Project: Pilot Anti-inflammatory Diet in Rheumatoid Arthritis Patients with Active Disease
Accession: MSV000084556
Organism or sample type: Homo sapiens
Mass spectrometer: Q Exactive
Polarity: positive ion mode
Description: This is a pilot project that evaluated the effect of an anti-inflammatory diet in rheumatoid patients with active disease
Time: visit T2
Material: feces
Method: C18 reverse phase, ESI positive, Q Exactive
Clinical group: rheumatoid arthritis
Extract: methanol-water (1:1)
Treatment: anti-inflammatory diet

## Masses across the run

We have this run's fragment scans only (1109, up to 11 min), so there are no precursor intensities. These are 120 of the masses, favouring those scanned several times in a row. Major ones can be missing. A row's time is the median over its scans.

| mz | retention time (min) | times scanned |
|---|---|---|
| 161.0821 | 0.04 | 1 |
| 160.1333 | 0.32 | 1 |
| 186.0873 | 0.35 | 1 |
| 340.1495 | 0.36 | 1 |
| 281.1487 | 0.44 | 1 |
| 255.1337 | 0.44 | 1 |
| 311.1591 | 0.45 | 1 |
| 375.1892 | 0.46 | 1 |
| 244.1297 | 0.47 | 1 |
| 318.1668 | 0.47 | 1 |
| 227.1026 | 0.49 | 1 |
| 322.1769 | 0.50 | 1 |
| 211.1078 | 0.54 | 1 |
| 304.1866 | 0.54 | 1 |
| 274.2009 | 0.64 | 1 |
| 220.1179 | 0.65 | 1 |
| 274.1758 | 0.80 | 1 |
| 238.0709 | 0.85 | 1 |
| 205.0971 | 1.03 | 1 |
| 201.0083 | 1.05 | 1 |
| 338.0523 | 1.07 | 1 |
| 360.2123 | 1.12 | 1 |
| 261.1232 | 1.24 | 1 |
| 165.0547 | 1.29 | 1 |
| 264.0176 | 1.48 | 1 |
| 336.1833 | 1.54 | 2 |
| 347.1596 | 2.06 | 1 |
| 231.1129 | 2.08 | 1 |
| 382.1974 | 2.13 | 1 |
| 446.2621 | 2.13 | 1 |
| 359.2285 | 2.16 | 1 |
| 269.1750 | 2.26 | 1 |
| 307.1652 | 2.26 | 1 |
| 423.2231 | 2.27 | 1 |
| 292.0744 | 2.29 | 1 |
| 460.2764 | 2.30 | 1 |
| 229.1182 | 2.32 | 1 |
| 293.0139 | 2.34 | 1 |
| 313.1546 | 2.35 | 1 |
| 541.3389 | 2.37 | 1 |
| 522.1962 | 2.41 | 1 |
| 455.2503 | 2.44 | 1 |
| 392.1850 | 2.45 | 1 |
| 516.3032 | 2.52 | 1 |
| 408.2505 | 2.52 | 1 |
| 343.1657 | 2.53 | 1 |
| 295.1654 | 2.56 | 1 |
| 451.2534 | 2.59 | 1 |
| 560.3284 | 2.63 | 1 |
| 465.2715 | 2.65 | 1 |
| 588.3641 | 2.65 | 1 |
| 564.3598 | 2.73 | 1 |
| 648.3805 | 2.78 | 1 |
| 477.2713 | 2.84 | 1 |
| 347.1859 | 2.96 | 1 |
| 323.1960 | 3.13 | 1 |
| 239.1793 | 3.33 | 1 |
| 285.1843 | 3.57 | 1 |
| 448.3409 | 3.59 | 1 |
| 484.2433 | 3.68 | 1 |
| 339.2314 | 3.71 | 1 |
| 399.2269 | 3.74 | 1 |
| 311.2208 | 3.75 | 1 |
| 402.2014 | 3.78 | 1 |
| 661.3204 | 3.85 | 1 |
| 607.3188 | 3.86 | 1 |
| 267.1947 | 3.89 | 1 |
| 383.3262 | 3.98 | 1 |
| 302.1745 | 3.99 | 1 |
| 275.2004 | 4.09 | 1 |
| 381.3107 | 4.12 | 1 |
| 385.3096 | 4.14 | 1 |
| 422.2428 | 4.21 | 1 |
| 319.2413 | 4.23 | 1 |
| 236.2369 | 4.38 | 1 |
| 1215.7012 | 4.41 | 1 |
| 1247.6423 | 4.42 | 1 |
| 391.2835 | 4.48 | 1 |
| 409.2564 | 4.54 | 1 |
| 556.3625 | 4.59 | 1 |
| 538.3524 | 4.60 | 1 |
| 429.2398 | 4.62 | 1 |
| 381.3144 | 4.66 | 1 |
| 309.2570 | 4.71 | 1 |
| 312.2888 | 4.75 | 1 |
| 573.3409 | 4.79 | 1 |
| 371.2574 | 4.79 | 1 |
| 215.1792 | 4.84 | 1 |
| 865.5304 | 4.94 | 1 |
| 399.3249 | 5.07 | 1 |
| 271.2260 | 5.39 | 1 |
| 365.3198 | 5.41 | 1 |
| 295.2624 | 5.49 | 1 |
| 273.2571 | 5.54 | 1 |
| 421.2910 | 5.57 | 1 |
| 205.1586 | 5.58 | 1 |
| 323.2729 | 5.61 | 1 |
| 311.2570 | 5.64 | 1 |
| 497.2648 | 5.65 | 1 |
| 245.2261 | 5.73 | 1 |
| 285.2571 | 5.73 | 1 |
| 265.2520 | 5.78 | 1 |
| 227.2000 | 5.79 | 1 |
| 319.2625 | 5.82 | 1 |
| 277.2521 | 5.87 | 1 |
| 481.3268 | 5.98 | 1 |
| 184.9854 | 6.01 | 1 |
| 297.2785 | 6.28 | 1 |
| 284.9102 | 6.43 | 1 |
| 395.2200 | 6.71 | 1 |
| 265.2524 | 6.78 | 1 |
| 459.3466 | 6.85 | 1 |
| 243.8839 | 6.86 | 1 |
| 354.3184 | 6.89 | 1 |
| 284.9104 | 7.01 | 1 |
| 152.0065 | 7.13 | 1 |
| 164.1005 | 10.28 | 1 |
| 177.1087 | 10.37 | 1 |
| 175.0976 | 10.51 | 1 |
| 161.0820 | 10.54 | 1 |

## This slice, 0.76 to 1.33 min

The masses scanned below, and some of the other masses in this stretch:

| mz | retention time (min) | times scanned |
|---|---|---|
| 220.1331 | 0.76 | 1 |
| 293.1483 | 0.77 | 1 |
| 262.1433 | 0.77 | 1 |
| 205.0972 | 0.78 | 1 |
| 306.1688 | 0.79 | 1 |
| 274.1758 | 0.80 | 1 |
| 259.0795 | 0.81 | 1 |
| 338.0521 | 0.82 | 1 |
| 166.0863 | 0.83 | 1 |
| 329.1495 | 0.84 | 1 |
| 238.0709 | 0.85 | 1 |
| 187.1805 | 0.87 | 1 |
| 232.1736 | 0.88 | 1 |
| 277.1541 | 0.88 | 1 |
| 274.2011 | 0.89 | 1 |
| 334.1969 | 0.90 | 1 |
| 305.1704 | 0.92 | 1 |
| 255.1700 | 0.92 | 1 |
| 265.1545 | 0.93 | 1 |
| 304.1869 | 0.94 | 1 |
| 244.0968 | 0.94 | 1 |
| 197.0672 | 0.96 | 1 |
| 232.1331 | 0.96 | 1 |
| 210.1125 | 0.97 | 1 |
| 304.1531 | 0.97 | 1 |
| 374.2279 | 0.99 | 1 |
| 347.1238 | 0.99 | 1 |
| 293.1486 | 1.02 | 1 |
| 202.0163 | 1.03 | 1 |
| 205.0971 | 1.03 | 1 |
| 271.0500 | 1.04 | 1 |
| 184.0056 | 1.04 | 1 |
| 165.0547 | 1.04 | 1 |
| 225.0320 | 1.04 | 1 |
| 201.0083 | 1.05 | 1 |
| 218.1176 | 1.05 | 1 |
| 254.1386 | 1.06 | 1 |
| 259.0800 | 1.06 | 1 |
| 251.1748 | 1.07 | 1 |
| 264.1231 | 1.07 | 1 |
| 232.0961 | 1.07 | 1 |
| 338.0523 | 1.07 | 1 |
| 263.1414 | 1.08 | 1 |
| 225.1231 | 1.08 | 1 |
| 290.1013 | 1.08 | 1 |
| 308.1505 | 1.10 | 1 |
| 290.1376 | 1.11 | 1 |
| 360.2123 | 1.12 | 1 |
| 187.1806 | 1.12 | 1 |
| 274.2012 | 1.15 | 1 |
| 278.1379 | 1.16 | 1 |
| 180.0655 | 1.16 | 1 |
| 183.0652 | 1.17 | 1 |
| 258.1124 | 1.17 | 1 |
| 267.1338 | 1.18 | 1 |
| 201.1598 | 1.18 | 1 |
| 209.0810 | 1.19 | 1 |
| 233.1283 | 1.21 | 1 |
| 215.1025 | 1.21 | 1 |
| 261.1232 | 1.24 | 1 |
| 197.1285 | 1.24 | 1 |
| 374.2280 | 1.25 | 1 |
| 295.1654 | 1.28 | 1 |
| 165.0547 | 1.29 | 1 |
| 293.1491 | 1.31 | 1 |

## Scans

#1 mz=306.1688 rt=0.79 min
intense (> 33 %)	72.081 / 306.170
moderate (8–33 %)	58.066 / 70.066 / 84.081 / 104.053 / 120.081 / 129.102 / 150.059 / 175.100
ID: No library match. Formula: undetermined. Low-mass fragments fit 120.081 C8H10N+, 84.081 C5H10N+, 72.081 C4H10N+, 70.066 C4H8N+, 58.066 C3H8N+. Possible markers: 120.081 (phenylalanine immonium), 84.081 (lysine or pipecolate immonium), 70.066 (proline immonium).

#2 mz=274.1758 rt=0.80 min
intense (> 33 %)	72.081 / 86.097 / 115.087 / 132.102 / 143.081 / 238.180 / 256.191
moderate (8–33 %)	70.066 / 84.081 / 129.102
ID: Ion C12H24N3O4+, likely [M+H]+ of C12H23N3O4; structure open. (p = 0.94)

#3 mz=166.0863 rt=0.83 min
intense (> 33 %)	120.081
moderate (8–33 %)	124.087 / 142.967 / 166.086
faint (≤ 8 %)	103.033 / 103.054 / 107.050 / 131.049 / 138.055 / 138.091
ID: The ion is C9H12NO2+. Possibly formed in the source. (p = 1.00)

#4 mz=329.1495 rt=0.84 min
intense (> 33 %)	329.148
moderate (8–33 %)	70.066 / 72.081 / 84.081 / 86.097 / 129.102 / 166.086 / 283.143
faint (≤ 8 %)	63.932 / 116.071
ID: Ion C18H21N2O4+, likely [M+H]+ of C18H20N2O4; structure open. (p = 0.84)

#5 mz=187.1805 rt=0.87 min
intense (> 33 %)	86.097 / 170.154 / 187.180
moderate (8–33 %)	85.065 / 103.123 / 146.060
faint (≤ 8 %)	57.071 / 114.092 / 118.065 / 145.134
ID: Ion C10H23N2O+, likely [M+H]+ of C10H22N2O; structure open. (p = 0.99). Likely class: Carboximidic acids and derivatives.
Chance of each structure for C10H22N2O [M+H]+:
C5:0 Cadaverine, CCCCC(=O)NCCCCCN (in silico) 0.08
N-(5-aminopentyl)-3-methylbutanamide, CC(C)CC(=O)NCCCCCN (in silico) 0.04
none of these 0.88

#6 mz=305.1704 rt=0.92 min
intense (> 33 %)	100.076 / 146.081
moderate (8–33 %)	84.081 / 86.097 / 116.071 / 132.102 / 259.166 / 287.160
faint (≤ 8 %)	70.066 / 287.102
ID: Ion C13H25N2O6+, likely [M+H]+ of C13H24N2O6; structure open. (p = 0.99). Likely class: Carboxylic acids and derivatives.
Chance of each structure for C13H24N2O6 [M+H]+:
CCC(C)C(NC(=O)C(NC(C)C(=O)O)C(C)O)C(=O)O (in silico) 0.05
CCC(C)C(NC(=O)C(C)NC(C(=O)O)C(C)O)C(=O)O (in silico) 0.05
none of these 0.90

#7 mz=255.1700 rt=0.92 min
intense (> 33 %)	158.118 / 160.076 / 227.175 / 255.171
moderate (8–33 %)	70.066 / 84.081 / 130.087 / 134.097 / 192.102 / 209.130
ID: Best ion formula, uncertain: C13H23N2O3+. (p = 0.76) Likely class: Carboxylic acids and derivatives.

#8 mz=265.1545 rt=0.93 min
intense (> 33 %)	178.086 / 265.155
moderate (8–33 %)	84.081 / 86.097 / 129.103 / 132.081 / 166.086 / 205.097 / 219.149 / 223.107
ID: The ion is C14H21N2O3+. (p = 0.99). Likely class: Carboxylic acids and derivatives.
Chance of each structure for C14H20N2O3 [M+H]+:
CC(C)C(NC(=O)CNCc1ccccc1)C(=O)O 0.14
CC(C)NCC(=O)NC(Cc1ccccc1)C(=O)O 0.11
none of these 0.75

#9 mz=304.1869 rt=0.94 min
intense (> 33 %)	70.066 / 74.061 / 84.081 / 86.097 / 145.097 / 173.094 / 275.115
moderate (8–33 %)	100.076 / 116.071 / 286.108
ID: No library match. Formula: undetermined. Low-mass fragments fit 145.097 C6H13N2O2+, 86.097 C5H12N+, 84.081 C5H10N+, 74.061 C3H8NO+, 70.066 C4H8N+. Possible markers: 86.097 (leucine or isoleucine immonium), 84.081 (lysine or pipecolate immonium), 70.066 (proline immonium).

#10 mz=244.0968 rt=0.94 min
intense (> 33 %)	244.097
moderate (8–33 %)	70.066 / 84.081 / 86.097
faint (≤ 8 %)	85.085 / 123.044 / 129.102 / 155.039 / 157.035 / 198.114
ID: Best ion formula, uncertain: C14H14NO3+. The call may need more than this one scan.

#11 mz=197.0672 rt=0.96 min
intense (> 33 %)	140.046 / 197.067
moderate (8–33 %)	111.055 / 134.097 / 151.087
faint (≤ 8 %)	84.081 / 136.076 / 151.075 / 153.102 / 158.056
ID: Best ion formula, uncertain: C7H9N4O3+. The call may need more than this one scan. (p = 0.81).
Chance of each structure for C7H8N4O3 [M+H]+:
1,7-dimethyluric acid, Cn1c(=O)[nH]c2[nH]c(=O)n(C)c2c1=O 0.42
1,9-dimethyluric acid, Cn1c(=O)[nH]c2c([nH]c(=O)n2C)c1=O 0.03
none of these 0.55

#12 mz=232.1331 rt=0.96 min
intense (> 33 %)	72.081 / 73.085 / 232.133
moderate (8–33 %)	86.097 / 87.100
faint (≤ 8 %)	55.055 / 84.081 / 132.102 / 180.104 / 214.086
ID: The ion is C14H18NO2+. (p = 0.99)

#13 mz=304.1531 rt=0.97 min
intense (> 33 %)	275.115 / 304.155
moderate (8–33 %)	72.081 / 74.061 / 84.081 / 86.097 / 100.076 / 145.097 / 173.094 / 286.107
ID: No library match. Formula: undetermined. Low-mass fragments fit 145.097 C6H13N2O2+, 86.097 C5H12N+, 84.081 C5H10N+, 74.061 C3H8NO+, 72.081 C4H10N+. Possible markers: 86.097 (leucine or isoleucine immonium), 84.081 (lysine or pipecolate immonium).

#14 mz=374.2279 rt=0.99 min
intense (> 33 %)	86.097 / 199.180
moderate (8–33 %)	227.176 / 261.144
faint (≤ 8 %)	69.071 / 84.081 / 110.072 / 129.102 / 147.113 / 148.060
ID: Tentatively Ile-Ile-Glu, CCC(C)C(N)C(=O)NC(C(=O)NC(CCC(=O)O)C(=O)O)C(C)CC or a related isomer (C17H31N3O6, [M+H]+). (p = 0.51).
Chance of each structure for C17H31N3O6 [M+H]+:
Ile-Ile-Glu, CCC(C)C(N)C(=O)NC(C(=O)NC(CCC(=O)O)C(=O)O)C(C)CC 0.17
Leu-Leu-Glu, CC(C)CC(N)C(=O)NC(CC(C)C)C(=O)NC(CCC(=O)O)C(=O)O 0.10
Ile-Leu-Glu, CCC(C)C(N)C(=O)NC(CC(C)C)C(=O)NC(CCC(=O)O)C(=O)O 0.07
Leu-Ile-Glu, CCC(C)C(NC(=O)C(N)CC(C)C)C(=O)NC(CCC(=O)O)C(=O)O 0.05
none of these 0.61

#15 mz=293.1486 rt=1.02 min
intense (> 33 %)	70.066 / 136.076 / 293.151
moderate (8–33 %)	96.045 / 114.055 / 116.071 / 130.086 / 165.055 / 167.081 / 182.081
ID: Best ion formula, uncertain: C15H21N2O4+. (p = 0.81) Likely class: Carboxylic acids and derivatives.

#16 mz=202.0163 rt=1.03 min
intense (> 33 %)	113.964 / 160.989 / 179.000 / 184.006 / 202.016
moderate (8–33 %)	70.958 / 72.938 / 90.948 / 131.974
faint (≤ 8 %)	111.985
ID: Probably not a sample metabolite as such: iron adduct ion, FeC6H12NO3+. (p = 0.88)

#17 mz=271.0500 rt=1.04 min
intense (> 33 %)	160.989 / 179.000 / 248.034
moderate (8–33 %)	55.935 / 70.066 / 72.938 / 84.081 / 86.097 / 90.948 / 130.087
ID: Probably not a sample metabolite as such: iron adduct ion, FeC10H17NO4+. (p = 0.55)

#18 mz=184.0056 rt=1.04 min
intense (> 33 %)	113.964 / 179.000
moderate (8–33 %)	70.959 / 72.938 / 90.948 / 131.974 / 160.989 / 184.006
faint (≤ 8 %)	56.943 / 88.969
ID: Reads as inorganic or metal-containing ion. (p = 0.80)

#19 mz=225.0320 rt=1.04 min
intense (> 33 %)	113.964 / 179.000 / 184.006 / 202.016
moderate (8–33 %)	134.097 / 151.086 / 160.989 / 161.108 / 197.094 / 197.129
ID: Probably not a sample metabolite as such: iron adduct ion, FeC8H13N2O2+. (p = 0.81)

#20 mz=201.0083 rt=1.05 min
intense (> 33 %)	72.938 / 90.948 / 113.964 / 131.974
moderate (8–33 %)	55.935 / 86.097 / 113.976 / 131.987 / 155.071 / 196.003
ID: Reads as inorganic or metal-containing ion. (p = 0.80)

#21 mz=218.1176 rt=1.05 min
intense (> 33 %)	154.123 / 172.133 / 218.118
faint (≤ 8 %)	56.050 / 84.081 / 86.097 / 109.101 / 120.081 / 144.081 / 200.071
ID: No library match. Formula: undetermined. Low-mass fragments fit 144.081 C10H10N+, 120.081 C8H10N+, 109.101 C8H13+, 86.097 C5H12N+, 84.081 C5H10N+.

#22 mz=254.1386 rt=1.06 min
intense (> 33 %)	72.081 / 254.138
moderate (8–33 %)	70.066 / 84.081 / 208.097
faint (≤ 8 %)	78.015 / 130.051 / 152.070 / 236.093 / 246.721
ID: Best ion formula, uncertain: C13H20NO4+. (p = 0.56)

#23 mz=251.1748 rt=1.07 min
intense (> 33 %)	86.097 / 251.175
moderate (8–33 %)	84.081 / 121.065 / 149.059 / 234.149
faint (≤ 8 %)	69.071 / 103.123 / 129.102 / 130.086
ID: Ion C14H23N2O2+, likely [M+H]+ of C14H22N2O2; structure open. (p = 0.94).
Chance of each structure for C14H22N2O2 [M+H]+:
NCCCCCNC(=O)CCc1ccccc1O (in silico) 0.14
NCCCCCNC(=O)CCc1ccc(O)cc1 (in silico) 0.07
none of these 0.79

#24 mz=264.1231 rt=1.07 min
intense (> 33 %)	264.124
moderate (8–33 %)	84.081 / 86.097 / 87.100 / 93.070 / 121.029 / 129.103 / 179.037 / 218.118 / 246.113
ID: The ion is C14H18NO4+. (p = 0.98)

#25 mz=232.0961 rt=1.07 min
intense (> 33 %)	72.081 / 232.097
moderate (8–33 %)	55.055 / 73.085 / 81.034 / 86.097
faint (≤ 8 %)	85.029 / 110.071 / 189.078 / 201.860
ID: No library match. Formula candidates: C13H14NO3+ 0.88. The first would be C13H13NO3 as [M+H]+. Low-mass fragments fit 86.097 C5H12N+, 85.029 C4H5O2+, 81.034 C5H5O+, 72.081 C4H10N+, 55.055 C4H7+.

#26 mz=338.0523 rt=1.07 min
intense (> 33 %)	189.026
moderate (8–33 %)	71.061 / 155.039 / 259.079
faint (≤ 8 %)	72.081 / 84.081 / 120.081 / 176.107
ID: Best structure, with high confidence: famotidine, NC(N)=Nc1nc(CSCCC(N)=NS(N)(=O)=O)cs1 (C8H15N7O2S3, [M+H]+). (p = 0.94). Likely class: Azoles.
Chance of each structure for C8H15N7O2S3 [M+H]+:
famotidine, NC(N)=Nc1nc(CSCCC(N)=NS(N)(=O)=O)cs1 0.94
none of these 0.06

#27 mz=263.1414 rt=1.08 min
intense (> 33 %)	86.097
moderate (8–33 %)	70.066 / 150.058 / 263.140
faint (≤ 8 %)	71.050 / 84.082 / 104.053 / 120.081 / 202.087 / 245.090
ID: Ion C11H23N2O3S+, likely [M+H]+ of C11H22N2O3S; structure open. (p = 0.94). Likely class: Carboxylic acids and derivatives.
Chance of each structure for C11H22N2O3S [M+H]+:
Leu-met, CSCCC(NC(=O)C(N)CC(C)C)C(=O)O 0.17
H-Ile-Met-OH, CCC(C)C(N)C(=O)NC(CCSC)C(=O)O 0.07
none of these 0.76

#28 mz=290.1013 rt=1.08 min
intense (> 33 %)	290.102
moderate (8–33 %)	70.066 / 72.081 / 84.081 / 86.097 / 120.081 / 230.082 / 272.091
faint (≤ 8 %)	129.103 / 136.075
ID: Best ion formula, uncertain: C15H16NO5+. This scan alone may not settle the call. (p = 0.66)

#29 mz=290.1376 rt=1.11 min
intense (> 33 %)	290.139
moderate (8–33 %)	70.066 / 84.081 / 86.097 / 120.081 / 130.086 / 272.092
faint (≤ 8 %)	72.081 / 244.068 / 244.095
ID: The ion is C16H20NO4+. This scan alone may not settle the call. (p = 0.91).
Chance of each structure for C16H19NO4 [M+H]+:
Benzoylecgonine, CN1C2CCC1C(C(=O)O)C(OC(=O)c1ccccc1)C2 0.21
none of these 0.79

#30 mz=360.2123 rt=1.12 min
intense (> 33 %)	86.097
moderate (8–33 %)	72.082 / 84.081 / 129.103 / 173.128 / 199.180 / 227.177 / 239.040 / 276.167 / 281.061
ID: Ion C16H30N3O6+, likely [M+H]+ of C16H29N3O6; structure open. (p = 0.95).
Chance of each structure for C16H29N3O6 [M+H]+:
Ile-Ile-Asp, CCC(C)C(N)C(=O)NC(C(=O)NC(CC(=O)O)C(=O)O)C(C)CC 0.11
Ile-Leu-Asp, CCC(C)C(N)C(=O)NC(CC(C)C)C(=O)NC(CC(=O)O)C(=O)O 0.09
Leu-Ile-Asp, CCC(C)C(NC(=O)C(N)CC(C)C)C(=O)NC(CC(=O)O)C(=O)O 0.08
Leu-Leu-Asp, CC(C)CC(N)C(=O)NC(CC(C)C)C(=O)NC(CC(=O)O)C(=O)O 0.06
none of these 0.66

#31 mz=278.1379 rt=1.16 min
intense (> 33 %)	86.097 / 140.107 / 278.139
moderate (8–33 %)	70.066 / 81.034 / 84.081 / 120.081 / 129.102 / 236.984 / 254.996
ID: Best ion formula, uncertain: C15H20NO4+. (p = 0.56)

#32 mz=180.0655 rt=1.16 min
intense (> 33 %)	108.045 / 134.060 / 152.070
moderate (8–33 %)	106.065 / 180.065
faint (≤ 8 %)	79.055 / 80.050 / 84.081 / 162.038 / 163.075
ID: The ion is C9H10NO3+. (p = 1.00).
Chance of each structure:
2-[2-formyl-5-(hydroxymethyl)pyrrol-1-yl]propanoic acid, CC(C(=O)O)n1c(C=O)ccc1CO as [M+H-H2O]+ (in silico) 0.17
CC1C(=O)OCc2ccc(C=O)n21 as [M+H]+ 0.04
none of these 0.79

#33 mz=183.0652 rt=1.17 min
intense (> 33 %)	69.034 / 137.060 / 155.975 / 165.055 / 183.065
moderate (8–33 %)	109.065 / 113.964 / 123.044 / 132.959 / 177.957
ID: [M+H]+ of C9H10O4; best candidate, uncertain: 3,5-Dihydroxyphenylpropionoic acid, O=C(O)CCc1cc(O)cc(O)c1. (p = 0.57).
Chance of each structure for C9H10O4 [M+H]+:
3,5-Dihydroxyphenylpropionoic acid, O=C(O)CCc1cc(O)cc(O)c1 0.57
none of these 0.43

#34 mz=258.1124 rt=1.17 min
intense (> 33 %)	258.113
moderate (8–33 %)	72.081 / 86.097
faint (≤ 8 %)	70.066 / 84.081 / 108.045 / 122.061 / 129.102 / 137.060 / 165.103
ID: Best ion formula, uncertain: C15H16NO3+. (p = 0.56)

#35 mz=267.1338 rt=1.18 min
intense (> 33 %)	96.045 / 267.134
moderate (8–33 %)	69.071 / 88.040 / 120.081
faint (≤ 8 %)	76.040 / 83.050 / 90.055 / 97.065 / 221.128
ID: Ion C13H19N2O4+, likely [M+H]+ of C13H18N2O4; structure open. (p = 0.79) Likely class: Carboxylic acids and derivatives.

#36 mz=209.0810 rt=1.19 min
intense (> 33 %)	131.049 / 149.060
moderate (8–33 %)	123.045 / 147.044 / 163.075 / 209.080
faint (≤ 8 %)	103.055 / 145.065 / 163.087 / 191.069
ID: The ion is C11H13O4+. (p = 1.00)

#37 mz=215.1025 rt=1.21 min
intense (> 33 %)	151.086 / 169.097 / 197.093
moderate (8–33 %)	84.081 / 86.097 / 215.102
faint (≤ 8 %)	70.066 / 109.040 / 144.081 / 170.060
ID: Ion C9H15N2O4+, likely [M+H]+ of C9H14N2O4; structure open. (p = 0.95). Likely class: Carboxylic acids and derivatives.
Chance of each structure for C9H14N2O4 [M+H]+:
4-oxo-4-[(2-oxopiperidin-3-yl)amino]butanoic acid, O=C(O)CCC(=O)NC1CCCNC1=O 0.10
none of these 0.90

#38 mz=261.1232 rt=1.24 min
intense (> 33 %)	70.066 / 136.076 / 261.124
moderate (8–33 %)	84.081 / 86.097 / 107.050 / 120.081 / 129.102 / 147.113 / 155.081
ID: Tentative: cyclo(tyrosyl-prolyl) (C14H16N2O3, [M+H]+), O=C1C(Cc2ccc(O)cc2)N=C(O)C2CCCN12, or a close isomer.

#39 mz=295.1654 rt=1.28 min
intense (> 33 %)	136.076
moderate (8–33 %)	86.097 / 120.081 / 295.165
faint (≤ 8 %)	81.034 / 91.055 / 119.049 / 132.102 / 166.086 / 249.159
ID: Putatively H-Tyr-Leu-OH (C15H22N2O4, [M+H]+): CC(C)CC(NC(=O)C(N)Cc1ccc(O)cc1)C(=O)O Stereochemistry is not determined.

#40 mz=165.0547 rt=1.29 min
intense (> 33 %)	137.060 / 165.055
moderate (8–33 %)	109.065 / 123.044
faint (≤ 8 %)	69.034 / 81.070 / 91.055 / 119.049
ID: The ion is C9H9O3+. (p = 1.00)

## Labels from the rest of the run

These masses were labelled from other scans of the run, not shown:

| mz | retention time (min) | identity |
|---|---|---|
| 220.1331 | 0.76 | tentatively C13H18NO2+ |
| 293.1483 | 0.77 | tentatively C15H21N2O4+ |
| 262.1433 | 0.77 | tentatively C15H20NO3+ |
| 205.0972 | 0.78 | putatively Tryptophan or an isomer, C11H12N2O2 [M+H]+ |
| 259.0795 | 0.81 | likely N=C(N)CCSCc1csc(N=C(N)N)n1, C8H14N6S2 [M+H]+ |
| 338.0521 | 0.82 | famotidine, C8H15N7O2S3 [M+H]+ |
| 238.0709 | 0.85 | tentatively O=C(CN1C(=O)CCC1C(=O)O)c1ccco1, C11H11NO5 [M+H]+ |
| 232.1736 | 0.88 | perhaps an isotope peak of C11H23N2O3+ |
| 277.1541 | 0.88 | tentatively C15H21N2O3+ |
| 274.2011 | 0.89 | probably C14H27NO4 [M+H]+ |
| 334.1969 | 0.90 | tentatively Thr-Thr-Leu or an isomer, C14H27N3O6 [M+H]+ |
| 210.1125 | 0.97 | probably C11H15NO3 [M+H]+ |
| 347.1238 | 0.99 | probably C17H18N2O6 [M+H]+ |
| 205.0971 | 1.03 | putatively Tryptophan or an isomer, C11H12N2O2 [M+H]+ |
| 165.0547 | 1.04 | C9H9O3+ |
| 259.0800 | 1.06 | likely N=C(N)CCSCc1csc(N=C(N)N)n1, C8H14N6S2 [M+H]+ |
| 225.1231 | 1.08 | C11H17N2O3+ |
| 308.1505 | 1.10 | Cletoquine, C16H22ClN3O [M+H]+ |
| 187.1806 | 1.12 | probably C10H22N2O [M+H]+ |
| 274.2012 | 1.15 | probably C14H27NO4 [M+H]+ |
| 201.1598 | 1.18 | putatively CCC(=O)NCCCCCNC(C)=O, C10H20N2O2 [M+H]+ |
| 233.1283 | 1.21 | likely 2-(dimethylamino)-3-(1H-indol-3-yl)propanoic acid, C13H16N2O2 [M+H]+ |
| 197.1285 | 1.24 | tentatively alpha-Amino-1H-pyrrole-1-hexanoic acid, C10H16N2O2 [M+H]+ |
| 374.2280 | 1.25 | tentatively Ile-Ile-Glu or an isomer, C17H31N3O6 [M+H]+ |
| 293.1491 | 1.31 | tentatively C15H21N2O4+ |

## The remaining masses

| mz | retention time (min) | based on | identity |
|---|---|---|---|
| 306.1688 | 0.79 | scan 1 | unlabelled |
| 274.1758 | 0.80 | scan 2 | probably C12H23N3O4 [M+H]+ |
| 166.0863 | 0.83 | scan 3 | C9H12NO2+ |
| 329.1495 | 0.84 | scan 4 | probably C18H20N2O4 [M+H]+ |
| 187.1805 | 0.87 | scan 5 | probably C10H22N2O [M+H]+ |
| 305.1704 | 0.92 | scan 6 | probably C13H24N2O6 [M+H]+ |
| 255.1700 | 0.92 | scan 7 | tentatively C13H23N2O3+ |
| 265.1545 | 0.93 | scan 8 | C14H21N2O3+ |
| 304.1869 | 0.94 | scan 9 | unlabelled |
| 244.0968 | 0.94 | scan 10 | tentatively C14H14NO3+ |
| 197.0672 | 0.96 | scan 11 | tentatively C7H9N4O3+ |
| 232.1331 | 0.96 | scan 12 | C14H18NO2+ |
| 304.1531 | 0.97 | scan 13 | unlabelled |
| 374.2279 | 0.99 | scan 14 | tentatively Ile-Ile-Glu or an isomer, C17H31N3O6 [M+H]+ |
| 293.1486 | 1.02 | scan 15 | tentatively C15H21N2O4+ |
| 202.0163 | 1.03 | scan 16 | probably an iron adduct ion |
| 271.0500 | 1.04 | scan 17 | probably an iron adduct ion |
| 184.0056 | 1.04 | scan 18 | probably an inorganic or metal-containing ion |
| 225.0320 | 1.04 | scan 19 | probably an iron adduct ion |
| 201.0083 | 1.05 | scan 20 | probably an inorganic or metal-containing ion |
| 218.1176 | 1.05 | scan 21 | unlabelled |
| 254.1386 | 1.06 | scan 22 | tentatively C13H20NO4+ |
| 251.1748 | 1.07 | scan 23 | probably C14H22N2O2 [M+H]+ |
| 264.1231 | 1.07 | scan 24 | C14H18NO4+ |
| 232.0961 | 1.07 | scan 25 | unlabelled |
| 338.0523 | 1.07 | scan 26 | famotidine, C8H15N7O2S3 [M+H]+ |
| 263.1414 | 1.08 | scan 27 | probably C11H22N2O3S [M+H]+ |
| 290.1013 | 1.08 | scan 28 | tentatively C15H16NO5+ |
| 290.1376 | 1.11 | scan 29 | probably C16H20NO4+ |
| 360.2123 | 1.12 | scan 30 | probably C16H29N3O6 [M+H]+ |
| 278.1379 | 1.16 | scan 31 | tentatively C15H20NO4+ |
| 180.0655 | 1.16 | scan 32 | C9H10NO3+ |
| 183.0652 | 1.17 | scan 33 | tentatively 3,5-Dihydroxyphenylpropionoic acid, C9H10O4 [M+H]+ |
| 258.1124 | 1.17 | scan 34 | tentatively C15H16NO3+ |
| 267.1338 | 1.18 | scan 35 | probably C13H18N2O4 [M+H]+ |
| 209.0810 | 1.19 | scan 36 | C11H13O4+ |
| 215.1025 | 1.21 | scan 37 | probably C9H14N2O4 [M+H]+ |
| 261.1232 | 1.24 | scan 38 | tentatively cyclo(tyrosyl-prolyl) or an isomer, C14H16N2O3 [M+H]+ |
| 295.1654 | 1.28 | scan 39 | putatively H-Tyr-Leu-OH or an isomer, C15H22N2O4 [M+H]+ |
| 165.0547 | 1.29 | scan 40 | C9H9O3+ |